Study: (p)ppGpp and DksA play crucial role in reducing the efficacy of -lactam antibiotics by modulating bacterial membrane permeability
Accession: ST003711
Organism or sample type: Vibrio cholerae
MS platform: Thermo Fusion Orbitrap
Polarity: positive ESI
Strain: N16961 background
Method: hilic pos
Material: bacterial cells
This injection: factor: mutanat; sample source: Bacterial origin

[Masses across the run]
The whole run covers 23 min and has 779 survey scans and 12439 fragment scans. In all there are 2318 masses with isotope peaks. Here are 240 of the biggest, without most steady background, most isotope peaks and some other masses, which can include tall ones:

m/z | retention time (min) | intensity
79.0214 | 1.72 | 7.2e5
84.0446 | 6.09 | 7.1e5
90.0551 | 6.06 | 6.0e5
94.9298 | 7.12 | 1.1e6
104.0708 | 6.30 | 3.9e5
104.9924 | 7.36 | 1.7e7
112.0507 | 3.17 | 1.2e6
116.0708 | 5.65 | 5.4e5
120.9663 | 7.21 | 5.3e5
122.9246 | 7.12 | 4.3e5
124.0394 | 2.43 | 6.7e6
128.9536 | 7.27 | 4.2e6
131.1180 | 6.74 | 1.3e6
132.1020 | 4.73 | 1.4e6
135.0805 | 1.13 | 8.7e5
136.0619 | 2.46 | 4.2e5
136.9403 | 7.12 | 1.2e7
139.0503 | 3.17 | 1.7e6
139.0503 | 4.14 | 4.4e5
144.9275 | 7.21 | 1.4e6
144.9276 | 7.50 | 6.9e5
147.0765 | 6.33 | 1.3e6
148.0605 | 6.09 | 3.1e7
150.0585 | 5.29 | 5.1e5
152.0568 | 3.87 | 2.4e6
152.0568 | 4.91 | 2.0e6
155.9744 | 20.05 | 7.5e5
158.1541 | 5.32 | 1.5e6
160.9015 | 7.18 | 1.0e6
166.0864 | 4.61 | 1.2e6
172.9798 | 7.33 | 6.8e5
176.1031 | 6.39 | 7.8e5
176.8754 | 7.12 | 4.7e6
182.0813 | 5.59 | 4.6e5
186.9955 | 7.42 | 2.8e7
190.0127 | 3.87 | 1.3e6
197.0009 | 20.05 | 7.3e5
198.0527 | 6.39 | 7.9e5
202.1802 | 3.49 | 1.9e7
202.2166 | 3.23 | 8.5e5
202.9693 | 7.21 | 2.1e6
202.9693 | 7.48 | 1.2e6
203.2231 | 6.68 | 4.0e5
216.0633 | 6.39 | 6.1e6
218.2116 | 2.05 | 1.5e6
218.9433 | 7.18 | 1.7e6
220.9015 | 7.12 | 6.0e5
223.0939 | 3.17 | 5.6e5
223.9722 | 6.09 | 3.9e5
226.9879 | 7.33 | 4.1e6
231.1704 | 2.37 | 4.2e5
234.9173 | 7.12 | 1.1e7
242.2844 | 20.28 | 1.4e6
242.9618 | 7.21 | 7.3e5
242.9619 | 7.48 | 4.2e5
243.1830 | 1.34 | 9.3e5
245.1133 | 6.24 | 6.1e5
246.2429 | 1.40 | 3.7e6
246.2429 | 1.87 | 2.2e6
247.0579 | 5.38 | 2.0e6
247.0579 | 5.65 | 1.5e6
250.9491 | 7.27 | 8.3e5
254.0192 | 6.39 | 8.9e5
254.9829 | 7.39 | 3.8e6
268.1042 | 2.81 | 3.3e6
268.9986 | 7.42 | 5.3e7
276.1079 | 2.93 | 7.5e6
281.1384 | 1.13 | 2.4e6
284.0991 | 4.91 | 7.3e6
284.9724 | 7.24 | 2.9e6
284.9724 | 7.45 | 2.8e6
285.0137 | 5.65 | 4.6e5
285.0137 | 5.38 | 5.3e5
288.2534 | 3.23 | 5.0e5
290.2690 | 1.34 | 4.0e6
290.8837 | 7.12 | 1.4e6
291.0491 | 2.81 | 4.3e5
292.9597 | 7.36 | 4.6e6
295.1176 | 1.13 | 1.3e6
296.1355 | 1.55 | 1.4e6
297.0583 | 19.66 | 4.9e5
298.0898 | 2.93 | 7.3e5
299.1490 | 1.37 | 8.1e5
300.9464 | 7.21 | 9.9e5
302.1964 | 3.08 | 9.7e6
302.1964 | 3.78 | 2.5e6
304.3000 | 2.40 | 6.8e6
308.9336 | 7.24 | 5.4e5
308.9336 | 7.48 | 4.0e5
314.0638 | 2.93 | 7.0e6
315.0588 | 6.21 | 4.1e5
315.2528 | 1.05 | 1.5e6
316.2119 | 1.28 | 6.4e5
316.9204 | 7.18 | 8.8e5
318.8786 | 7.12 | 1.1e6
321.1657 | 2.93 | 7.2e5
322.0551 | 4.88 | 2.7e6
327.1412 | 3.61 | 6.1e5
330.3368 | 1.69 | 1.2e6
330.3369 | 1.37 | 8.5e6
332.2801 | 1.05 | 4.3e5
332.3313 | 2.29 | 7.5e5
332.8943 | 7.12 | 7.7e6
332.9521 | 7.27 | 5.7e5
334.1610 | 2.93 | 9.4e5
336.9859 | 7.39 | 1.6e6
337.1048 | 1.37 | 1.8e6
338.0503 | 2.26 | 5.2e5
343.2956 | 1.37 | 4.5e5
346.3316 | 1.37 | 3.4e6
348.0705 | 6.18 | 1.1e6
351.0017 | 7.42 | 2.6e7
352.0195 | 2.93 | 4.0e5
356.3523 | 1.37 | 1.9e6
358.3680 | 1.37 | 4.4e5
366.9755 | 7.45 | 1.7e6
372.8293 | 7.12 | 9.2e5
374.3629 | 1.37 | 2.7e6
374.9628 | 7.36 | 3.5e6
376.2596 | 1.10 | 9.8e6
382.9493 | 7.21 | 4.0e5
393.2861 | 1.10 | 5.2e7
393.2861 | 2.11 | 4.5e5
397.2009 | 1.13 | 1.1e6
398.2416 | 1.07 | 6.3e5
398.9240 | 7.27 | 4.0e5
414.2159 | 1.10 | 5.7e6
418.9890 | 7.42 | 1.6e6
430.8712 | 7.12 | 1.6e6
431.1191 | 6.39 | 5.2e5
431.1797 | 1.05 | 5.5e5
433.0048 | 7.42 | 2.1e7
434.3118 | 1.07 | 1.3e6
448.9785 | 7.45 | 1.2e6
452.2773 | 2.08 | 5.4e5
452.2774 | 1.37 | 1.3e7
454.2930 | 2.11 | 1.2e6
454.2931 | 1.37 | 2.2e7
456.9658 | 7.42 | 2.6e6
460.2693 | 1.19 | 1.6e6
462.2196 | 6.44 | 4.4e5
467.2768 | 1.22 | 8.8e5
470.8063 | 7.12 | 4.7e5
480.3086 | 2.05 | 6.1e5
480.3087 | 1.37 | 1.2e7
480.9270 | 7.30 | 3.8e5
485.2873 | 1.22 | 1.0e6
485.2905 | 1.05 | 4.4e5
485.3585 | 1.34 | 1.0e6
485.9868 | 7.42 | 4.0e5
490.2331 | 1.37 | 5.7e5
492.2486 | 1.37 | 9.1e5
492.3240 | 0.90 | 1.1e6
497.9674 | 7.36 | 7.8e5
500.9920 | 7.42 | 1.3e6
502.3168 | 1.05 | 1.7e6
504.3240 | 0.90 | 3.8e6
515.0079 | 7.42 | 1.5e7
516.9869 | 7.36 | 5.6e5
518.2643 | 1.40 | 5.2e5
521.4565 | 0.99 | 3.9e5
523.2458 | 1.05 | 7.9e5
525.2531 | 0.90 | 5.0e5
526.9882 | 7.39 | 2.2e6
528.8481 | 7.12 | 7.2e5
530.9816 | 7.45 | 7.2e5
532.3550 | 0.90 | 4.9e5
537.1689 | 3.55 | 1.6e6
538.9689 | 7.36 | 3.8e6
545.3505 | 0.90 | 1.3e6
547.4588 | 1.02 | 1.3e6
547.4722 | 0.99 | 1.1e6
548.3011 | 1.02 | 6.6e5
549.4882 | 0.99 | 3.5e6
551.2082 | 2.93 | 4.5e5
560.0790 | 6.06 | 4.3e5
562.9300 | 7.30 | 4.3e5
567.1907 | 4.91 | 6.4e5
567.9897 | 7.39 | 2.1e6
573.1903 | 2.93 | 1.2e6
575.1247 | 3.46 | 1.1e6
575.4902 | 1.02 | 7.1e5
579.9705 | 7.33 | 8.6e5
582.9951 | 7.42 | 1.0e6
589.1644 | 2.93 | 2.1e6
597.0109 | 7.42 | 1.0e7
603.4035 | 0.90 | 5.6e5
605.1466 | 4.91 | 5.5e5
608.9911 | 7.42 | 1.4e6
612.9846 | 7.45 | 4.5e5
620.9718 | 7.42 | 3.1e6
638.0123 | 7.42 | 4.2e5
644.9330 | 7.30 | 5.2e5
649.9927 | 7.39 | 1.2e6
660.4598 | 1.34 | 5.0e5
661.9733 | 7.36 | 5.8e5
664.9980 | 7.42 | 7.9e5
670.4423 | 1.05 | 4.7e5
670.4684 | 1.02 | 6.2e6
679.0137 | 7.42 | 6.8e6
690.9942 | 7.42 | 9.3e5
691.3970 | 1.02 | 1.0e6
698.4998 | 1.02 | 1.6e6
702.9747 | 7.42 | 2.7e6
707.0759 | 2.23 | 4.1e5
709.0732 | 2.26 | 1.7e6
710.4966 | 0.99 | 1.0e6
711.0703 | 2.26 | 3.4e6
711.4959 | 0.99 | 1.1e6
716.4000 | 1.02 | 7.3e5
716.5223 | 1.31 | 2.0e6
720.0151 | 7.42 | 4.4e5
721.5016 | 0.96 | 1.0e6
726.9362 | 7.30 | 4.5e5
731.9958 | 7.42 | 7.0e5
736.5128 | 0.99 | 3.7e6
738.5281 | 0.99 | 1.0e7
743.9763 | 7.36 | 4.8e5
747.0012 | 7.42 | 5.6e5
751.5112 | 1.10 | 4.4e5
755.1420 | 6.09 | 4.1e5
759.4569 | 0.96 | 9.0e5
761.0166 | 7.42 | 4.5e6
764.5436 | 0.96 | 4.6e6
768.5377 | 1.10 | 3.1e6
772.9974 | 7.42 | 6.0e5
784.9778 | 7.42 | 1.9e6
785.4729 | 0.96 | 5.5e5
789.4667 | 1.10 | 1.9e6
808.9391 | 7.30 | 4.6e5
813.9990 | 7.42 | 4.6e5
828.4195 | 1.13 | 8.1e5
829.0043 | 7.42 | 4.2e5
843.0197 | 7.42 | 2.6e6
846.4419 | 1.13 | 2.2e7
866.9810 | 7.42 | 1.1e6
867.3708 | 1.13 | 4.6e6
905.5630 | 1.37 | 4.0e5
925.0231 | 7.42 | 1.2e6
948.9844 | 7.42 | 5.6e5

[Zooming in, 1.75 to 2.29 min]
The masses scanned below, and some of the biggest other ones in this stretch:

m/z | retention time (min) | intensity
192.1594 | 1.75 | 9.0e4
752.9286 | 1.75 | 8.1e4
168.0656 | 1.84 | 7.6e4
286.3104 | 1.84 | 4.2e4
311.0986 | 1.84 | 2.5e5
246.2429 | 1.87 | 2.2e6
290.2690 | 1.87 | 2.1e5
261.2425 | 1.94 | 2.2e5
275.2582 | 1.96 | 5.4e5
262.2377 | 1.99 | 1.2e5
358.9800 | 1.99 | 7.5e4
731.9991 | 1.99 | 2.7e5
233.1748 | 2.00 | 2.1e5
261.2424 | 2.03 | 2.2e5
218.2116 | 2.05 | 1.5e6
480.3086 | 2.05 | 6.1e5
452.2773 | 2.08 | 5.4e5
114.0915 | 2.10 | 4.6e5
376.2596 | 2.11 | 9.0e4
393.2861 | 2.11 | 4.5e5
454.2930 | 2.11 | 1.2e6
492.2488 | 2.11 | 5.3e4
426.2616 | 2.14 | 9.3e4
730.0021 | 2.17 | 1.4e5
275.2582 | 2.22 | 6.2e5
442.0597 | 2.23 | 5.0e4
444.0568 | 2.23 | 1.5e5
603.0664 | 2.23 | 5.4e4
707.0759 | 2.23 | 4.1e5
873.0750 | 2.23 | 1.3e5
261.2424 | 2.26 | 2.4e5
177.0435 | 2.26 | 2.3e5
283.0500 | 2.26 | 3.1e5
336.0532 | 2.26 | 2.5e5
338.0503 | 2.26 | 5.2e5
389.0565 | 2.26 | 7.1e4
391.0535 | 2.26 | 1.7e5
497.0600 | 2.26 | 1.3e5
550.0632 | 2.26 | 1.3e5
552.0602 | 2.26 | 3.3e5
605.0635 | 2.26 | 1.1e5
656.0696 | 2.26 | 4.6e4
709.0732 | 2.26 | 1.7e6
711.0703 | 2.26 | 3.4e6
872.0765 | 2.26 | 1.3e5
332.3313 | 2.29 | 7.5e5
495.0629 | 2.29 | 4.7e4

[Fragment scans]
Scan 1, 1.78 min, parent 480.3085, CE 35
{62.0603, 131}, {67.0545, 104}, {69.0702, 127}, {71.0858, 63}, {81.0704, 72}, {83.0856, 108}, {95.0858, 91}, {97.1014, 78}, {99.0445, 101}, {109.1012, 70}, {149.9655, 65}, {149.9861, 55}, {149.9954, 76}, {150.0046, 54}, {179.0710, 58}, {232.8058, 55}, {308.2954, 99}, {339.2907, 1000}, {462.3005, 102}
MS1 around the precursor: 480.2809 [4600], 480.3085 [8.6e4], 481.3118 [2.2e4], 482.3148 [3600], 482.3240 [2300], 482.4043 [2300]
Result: Fragments are those of a lysophosphatidylethanolamine. Mass fits LPE 18:1, C23H46NO7P, as [M+H]+.
Peak assignments: 462.3005 C23H45NO6P+; 339.2907 C21H39O3+; 308.2954 C20H38NO+; 179.0710 C10H11O3+; 149.9954 C3H5NO4P+; 109.1012 C8H13+; 99.0445 C5H7O2+; 97.1014 C7H13+; 95.0858 C7H11+; 83.0856 C6H11+; 81.0704 C6H9+; 71.0858 C5H11+; 69.0702 C5H9+; 67.0545 C5H7+; 62.0603 C2H8NO+

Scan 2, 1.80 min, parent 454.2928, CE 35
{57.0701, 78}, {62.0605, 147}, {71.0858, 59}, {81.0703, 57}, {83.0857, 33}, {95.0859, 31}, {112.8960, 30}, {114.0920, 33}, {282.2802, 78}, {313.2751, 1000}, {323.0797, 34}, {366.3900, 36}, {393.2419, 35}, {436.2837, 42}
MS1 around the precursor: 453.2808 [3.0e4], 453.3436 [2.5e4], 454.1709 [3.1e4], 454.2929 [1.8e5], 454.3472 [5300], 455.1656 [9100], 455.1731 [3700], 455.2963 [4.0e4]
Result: Fragments are those of a lysophosphatidylethanolamine. Mass fits LPE 16:0, C21H44NO7P, as [M+H]+.
Peak assignments: 436.2837 C21H43NO6P+; 313.2751 C19H37O3+; 282.2802 C18H36NO+; 81.0703 C6H9+; 71.0858 C5H11+; 62.0605 C2H8NO+; 57.0701 C4H9+

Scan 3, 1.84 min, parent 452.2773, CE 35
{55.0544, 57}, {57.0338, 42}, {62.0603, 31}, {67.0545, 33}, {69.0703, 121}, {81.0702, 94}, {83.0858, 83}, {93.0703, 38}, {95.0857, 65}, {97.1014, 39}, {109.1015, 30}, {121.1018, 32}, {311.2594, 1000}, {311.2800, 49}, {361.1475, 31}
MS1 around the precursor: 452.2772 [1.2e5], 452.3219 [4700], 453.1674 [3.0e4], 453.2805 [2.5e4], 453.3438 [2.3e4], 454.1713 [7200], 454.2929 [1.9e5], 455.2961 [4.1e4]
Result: Fragments are those of a lysophosphatidylethanolamine. Mass fits LPE 16:1, C21H42NO7P, as [M+H]+. Double-bond position and branching are not determined.
Peak assignments: 311.2594 C19H35O3+; 95.0857 C7H11+; 83.0858 C6H11+; 81.0702 C6H9+; 69.0703 C5H9+; 57.0338 C3H5O+; 55.0544 C4H7+

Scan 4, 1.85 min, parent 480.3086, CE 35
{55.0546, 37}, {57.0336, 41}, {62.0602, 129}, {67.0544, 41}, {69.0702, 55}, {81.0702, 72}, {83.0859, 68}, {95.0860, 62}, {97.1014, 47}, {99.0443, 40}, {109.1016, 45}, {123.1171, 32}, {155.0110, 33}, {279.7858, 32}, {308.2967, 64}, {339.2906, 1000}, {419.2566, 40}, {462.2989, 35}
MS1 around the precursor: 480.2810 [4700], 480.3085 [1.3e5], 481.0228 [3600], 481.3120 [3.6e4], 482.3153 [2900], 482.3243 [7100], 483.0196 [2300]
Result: [M+H]+ of LPE 18:1, C23H46NO7P (rule-based lipid annotation). The chain is known only by its carbons and double bonds.
Peak assignments: 419.2566 C21H40O6P+; 339.2906 C21H39O3+; 308.2967 C20H38NO+; 109.1016 C8H13+; 99.0443 C5H7O2+; 97.1014 C7H13+; 95.0860 C7H11+; 83.0859 C6H11+; 81.0702 C6H9+; 69.0702 C5H9+; 67.0544 C5H7+; 62.0602 C2H8NO+; 57.0336 C3H5O+

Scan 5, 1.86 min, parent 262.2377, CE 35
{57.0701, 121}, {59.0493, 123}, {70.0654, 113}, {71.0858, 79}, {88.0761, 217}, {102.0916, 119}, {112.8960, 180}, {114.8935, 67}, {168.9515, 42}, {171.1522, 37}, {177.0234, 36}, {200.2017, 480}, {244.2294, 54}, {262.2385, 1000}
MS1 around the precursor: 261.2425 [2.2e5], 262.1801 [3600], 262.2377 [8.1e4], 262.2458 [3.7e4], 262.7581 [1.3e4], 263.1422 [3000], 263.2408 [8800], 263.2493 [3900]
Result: [M+H]+ of C14H31NO3; best candidate, uncertain: 2-[2-(2-hydroxyethoxy)ethyl-octylamino]ethanol, CCCCCCCCN(CCO)CCOCCO. Estimated probability 0.67.
Ranked candidates for C14H31NO3 [M+H]+: 2-[2-(2-hydroxyethoxy)ethyl-octylamino]ethanol, CCCCCCCCN(CCO)CCOCCO, p=0.67; not listed, p=0.33
Peak assignments: 262.2385 C14H32NO3+ (precursor); 200.2017 C12H26NO+; 102.0916 C5H12NO+; 88.0761 C4H10NO+; 71.0858 C5H11+; 70.0654 C4H8N+; 59.0493 C3H7O+; 57.0701 C4H9+

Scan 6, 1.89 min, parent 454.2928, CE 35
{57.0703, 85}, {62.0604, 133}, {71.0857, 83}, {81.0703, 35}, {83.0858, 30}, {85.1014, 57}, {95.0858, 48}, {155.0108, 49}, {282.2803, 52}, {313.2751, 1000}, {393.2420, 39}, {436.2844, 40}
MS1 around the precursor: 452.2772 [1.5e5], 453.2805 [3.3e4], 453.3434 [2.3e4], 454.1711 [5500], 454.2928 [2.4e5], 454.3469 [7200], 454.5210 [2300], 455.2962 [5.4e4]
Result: Fragments are those of a lysophosphatidylethanolamine. Mass fits LPE 16:0, C21H44NO7P, as [M+H]+.
Peak assignments: 436.2844 C21H43NO6P+; 313.2751 C19H37O3+; 282.2803 C18H36NO+; 155.0108 C3H8O5P+; 95.0858 C7H11+; 85.1014 C6H13+; 71.0857 C5H11+; 62.0604 C2H8NO+; 57.0703 C4H9+

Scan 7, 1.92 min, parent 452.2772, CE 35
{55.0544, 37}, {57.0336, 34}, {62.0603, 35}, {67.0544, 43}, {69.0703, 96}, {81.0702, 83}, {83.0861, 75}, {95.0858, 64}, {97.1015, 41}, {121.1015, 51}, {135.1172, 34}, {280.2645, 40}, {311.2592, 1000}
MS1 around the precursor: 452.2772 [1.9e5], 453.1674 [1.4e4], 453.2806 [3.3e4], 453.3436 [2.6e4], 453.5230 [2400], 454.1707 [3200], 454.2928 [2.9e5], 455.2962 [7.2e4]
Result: [M+H]+ of LPE 16:1, C21H42NO7P (rule-based lipid annotation). The chain is known only by its carbons and double bonds.
Peak assignments: 311.2592 C19H35O3+; 280.2645 C18H34NO+; 121.1015 C9H13+; 97.1015 C7H13+; 95.0858 C7H11+; 83.0861 C6H11+; 81.0702 C6H9+; 69.0703 C5H9+; 67.0544 C5H7+

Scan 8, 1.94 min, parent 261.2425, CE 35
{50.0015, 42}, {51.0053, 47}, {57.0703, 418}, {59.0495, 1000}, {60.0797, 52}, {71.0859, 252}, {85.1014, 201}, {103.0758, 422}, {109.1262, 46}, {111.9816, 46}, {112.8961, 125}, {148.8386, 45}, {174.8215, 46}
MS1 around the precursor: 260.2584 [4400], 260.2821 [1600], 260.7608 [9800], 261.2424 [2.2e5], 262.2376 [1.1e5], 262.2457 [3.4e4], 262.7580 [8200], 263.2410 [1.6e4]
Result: Likely formula C15H32O3 ([M+H]+, ion C15H33O3+). Estimated probability 0.97. Likely class: Organooxygen compounds.
Ranked candidates for C15H32O3 [M+H]+: 1-[2-(2-methoxyethoxy)ethoxy]decane, CCCCCCCCCCOCCOCCOC, p=0.45; not listed, p=0.55
Peak assignments: 103.0758 C5H11O2+; 85.1014 C6H13+; 71.0859 C5H11+; 59.0495 C3H7O+; 57.0703 C4H9+

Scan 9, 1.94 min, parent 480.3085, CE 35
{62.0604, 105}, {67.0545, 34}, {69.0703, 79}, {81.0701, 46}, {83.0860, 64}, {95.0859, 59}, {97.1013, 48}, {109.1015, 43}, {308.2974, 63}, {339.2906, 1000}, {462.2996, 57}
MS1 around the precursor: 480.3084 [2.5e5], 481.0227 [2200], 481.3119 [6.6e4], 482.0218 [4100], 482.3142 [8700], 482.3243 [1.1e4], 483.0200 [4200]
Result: Level 3: LPE 18:1 | C23H46NO7P | [M+H]+. Double-bond position and branching are not determined.
Peak assignments: 462.2996 C23H45NO6P+; 339.2906 C21H39O3+; 109.1015 C8H13+; 97.1013 C7H13+; 95.0859 C7H11+; 83.0860 C6H11+; 81.0701 C6H9+; 69.0703 C5H9+; 62.0604 C2H8NO+

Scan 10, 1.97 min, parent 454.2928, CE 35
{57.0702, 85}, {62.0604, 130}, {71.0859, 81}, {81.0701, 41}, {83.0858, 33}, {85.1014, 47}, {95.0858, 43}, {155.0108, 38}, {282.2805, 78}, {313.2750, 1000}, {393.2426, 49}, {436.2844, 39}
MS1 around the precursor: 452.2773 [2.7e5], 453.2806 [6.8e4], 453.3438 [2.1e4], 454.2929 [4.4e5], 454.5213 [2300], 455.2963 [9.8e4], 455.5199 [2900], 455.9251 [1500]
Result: Fragments are those of a lysophosphatidylethanolamine. Mass fits LPE 16:0, C21H44NO7P, as [M+H]+.
Peak assignments: 393.2426 C19H38O6P+; 313.2750 C19H37O3+; 282.2805 C18H36NO+; 95.0858 C7H11+; 85.1014 C6H13+; 81.0701 C6H9+; 71.0859 C5H11+; 62.0604 C2H8NO+; 57.0702 C4H9+

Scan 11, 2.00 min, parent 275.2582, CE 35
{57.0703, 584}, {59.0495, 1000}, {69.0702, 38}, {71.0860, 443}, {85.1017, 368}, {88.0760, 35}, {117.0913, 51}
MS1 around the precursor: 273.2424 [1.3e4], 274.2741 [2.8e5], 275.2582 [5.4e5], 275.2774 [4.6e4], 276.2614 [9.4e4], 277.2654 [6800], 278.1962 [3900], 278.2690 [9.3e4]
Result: Likely formula C16H34O3 ([M+H]+, ion C16H35O3+). Estimated probability 0.99.
Ranked candidates for C16H34O3 [M+H]+: 1-(1-decoxypropan-2-yloxy)propan-2-ol, CCCCCCCCCCOCC(C)OCC(C)O, p=0.11; CC(C)CCCC(C)CCOCC(C)OCC(C)O (in silico), p=0.08; not listed, p=0.81
Peak assignments: 117.0913 C6H13O2+; 85.1017 C6H13+; 71.0860 C5H11+; 59.0495 C3H7O+; 57.0703 C4H9+

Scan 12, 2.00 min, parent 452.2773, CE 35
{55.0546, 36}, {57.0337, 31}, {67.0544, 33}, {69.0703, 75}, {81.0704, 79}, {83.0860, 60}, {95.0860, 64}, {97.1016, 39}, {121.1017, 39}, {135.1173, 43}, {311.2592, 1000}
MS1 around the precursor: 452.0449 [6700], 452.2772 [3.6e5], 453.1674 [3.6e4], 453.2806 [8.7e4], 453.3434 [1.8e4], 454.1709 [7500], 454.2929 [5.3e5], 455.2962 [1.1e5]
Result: Lipid: LPE 16:1 (C21H42NO7P, [M+H]+). Double-bond position and branching are not determined.
Peak assignments: 311.2592 C19H35O3+; 135.1173 C10H15+; 95.0860 C7H11+; 83.0860 C6H11+; 81.0704 C6H9+; 69.0703 C5H9+

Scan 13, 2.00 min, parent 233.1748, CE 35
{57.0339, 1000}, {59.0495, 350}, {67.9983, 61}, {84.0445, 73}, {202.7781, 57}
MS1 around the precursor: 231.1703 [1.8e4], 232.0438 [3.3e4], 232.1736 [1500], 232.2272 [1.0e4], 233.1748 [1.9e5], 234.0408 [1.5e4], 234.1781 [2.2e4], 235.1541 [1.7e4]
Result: The ion is C12H25O4+. Estimated probability 0.97.
Ranked candidates: CC=COC(C)COCC(C)OCC(C)O as [M+H]+ (in silico), p=0.07; Tetrapropylene glycol, CC(O)COC(C)COC(C)COC(C)CO as [M+H-H2O]+, p=0.05; CC=COCC(C)OCC(C)OCC(C)O as [M+H]+, p=0.04; 3-[3-(3-prop-2-enoxypropoxy)propoxy]propan-1-ol, C=CCOCCCOCCCOCCCO as [M+H]+, p=0.03; not listed, p=0.81
Peak assignments: 59.0495 C3H7O+; 57.0339 C3H5O+

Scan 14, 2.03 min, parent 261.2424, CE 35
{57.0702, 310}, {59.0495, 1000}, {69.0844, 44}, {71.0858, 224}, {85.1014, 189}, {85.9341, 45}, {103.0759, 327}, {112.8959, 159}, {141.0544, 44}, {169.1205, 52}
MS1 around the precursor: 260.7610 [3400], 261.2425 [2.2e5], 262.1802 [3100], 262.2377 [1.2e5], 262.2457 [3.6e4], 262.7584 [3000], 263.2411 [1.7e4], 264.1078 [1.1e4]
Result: Likely formula C15H32O3 ([M+H]+, ion C15H33O3+). Estimated probability 0.97. Likely class: Organooxygen compounds.
Ranked candidates for C15H32O3 [M+H]+: 1-[2-(2-methoxyethoxy)ethoxy]decane, CCCCCCCCCCOCCOCCOC, p=0.45; not listed, p=0.55
Peak assignments: 103.0759 C5H11O2+; 85.1014 C6H13+; 71.0858 C5H11+; 59.0495 C3H7O+; 57.0702 C4H9+

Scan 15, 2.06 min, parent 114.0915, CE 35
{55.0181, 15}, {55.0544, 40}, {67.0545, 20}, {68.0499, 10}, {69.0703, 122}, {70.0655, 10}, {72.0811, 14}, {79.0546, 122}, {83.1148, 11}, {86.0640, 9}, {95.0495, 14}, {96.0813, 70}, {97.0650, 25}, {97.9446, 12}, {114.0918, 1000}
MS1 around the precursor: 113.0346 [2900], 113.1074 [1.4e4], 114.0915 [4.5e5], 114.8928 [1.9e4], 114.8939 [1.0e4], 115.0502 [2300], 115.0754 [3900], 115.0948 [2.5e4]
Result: The ion is C6H12NO+. Estimated probability 1.00.
Peak assignments: 114.0918 C6H12NO+ (precursor); 97.0650 C6H9O+; 96.0813 C6H10N+; 79.0546 C6H7+; 72.0811 C4H10N+; 70.0655 C4H8N+; 69.0703 C5H9+; 68.0499 C4H6N+; 67.0545 C5H7+; 55.0544 C4H7+; 55.0181 C3H3O+

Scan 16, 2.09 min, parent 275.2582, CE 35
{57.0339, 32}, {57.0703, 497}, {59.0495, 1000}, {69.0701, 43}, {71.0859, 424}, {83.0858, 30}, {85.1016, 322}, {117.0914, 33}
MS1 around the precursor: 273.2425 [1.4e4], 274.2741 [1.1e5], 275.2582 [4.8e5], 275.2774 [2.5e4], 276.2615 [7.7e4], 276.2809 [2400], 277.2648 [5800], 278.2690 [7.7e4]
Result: Likely formula C16H34O3 ([M+H]+, ion C16H35O3+). Estimated probability 0.99.
Ranked candidates for C16H34O3 [M+H]+: 1-(1-decoxypropan-2-yloxy)propan-2-ol, CCCCCCCCCCOCC(C)OCC(C)O, p=0.11; CC(C)CCCC(C)CCOCC(C)OCC(C)O (in silico), p=0.08; not listed, p=0.81
Peak assignments: 85.1016 C6H13+; 71.0859 C5H11+; 69.0701 C5H9+; 59.0495 C3H7O+; 57.0703 C4H9+

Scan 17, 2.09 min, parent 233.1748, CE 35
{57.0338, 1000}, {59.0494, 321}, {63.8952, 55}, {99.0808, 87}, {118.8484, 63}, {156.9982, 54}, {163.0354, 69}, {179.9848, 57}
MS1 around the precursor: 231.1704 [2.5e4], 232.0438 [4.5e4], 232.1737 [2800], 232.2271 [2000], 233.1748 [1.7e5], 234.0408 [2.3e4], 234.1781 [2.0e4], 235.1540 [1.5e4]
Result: The ion is C12H25O4+. Estimated probability 0.99.
Ranked candidates: C=CCOCC(C)OCC(C)OCC(C)O as [M+H]+, p=0.15; Tetrapropylene glycol, CC(O)COC(C)COC(C)COC(C)CO as [M+H-H2O]+, p=0.05; not listed, p=0.80
Peak assignments: 99.0808 C6H11O+; 59.0494 C3H7O+; 57.0338 C3H5O+

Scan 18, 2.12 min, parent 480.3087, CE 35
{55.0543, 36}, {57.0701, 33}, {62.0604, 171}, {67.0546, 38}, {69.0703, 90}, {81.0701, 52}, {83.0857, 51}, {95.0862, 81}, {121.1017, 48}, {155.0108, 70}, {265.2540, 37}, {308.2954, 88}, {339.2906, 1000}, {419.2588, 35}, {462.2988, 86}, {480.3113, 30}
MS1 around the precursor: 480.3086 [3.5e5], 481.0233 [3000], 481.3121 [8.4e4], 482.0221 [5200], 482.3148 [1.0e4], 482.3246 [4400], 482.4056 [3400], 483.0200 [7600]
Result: Fragments are those of a lysophosphatidylethanolamine. Mass fits LPE 18:1, C23H46NO7P, as [M+H]+.
Peak assignments: 480.3113 C23H47NO7P+ (precursor); 462.2988 C23H45NO6P+; 339.2906 C21H39O3+; 308.2954 C20H38NO+; 155.0108 C3H8O5P+; 121.1017 C9H13+; 95.0862 C7H11+; 83.0857 C6H11+; 81.0701 C6H9+; 69.0703 C5H9+; 62.0604 C2H8NO+

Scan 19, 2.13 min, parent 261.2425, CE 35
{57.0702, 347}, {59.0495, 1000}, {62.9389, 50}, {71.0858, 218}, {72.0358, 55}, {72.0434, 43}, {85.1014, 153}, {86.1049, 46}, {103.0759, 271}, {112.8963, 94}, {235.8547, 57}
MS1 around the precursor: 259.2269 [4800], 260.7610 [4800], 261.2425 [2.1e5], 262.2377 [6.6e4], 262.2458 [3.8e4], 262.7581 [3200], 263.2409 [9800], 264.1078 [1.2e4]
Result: Likely formula C15H32O3 ([M+H]+, ion C15H33O3+). Estimated probability 0.97. Likely class: Organooxygen compounds.
Ranked candidates for C15H32O3 [M+H]+: 1-[2-(2-methoxyethoxy)ethoxy]decane, CCCCCCCCCCOCCOCCOC, p=0.45; not listed, p=0.55
Peak assignments: 103.0759 C5H11O2+; 85.1014 C6H13+; 71.0858 C5H11+; 59.0495 C3H7O+; 57.0702 C4H9+

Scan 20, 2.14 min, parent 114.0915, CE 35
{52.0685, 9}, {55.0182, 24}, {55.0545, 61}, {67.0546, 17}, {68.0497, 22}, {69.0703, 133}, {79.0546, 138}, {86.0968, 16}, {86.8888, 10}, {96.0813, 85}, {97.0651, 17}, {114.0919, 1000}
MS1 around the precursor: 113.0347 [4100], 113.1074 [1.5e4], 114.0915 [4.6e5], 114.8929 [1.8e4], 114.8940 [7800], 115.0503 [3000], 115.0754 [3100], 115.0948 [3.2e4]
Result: The ion is C6H12NO+. Estimated probability 1.00.
Peak assignments: 114.0919 C6H12NO+ (precursor); 97.0651 C6H9O+; 96.0813 C6H10N+; 86.0968 C5H12N+; 79.0546 C6H7+; 69.0703 C5H9+; 68.0497 C4H6N+; 67.0546 C5H7+; 55.0545 C4H7+; 55.0182 C3H3O+

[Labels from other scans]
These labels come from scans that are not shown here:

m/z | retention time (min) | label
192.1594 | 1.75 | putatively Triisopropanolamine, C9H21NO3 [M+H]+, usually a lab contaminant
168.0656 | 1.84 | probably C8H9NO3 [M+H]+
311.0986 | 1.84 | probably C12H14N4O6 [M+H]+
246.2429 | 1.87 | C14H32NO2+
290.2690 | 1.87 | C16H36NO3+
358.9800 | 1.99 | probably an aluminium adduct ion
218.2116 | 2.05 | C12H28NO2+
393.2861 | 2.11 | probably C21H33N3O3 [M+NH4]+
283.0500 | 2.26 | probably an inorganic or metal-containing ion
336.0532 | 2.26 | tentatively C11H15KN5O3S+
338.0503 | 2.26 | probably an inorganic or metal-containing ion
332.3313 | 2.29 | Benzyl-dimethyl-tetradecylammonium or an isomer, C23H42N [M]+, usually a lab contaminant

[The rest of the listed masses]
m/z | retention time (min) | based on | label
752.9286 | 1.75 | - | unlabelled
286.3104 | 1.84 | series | likely an ethoxylated polymer, one of a series with steps of C2H4O
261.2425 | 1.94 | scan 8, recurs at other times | probably C15H32O3 [M+H]+ (perhaps background, or a peak's tail)
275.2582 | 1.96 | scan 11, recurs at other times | probably C16H34O3 [M+H]+ (perhaps background, or a peak's tail)
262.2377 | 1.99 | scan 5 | tentatively 2-[2-(2-hydroxyethoxy)ethyl-octylamino]ethanol, C14H31NO3 [M+H]+, usually a lab contaminant
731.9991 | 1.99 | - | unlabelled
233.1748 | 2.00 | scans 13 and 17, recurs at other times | C12H25O4+ (perhaps background, or a peak's tail)
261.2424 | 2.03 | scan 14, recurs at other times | probably C15H32O3 [M+H]+ (perhaps background, or a peak's tail)
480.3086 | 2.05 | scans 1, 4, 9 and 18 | LPE 18:1, C23H46NO7P [M+H]+
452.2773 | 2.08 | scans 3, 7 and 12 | LPE 16:1, C21H42NO7P [M+H]+, though it lies in a PEG-type series
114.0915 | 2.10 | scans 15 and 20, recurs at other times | C6H12NO+ (perhaps background, or a peak's tail)
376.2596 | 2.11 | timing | probably [M+H]+ of the molecule that gives 393.2861 (C21H33N3O3)
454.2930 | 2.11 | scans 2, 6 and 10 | LPE 16:0, C21H44NO7P [M+H]+
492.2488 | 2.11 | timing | probably [M+K]+ of the molecule that gives 454.2930 (LPE 16:0)
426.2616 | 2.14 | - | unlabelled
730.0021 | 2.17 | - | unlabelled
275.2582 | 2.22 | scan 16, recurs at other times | probably C16H34O3 [M+H]+ (perhaps background, or a peak's tail)
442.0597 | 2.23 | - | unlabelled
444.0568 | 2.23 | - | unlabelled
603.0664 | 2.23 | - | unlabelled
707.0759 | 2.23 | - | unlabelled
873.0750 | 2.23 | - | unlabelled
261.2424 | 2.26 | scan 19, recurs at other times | probably C15H32O3 [M+H]+ (perhaps background, or a peak's tail)
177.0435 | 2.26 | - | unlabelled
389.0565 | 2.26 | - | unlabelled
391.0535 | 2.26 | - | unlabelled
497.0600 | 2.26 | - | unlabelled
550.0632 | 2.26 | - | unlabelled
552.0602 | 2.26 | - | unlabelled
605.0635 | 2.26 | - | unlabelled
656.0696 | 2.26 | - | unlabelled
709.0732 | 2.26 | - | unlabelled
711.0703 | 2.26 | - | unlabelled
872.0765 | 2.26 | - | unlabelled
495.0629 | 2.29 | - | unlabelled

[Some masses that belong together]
- At 2.11 min, 2 masses probably come from one molecule, LPE 16:0 (C21H44NO7P): 454.2930 [M+H]+ and 492.2488 [M+K]+.
- At 2.11 min, 2 masses probably come from one molecule, C21H33N3O3: 393.2861 [M+NH4]+ and 376.2596 [M+H]+.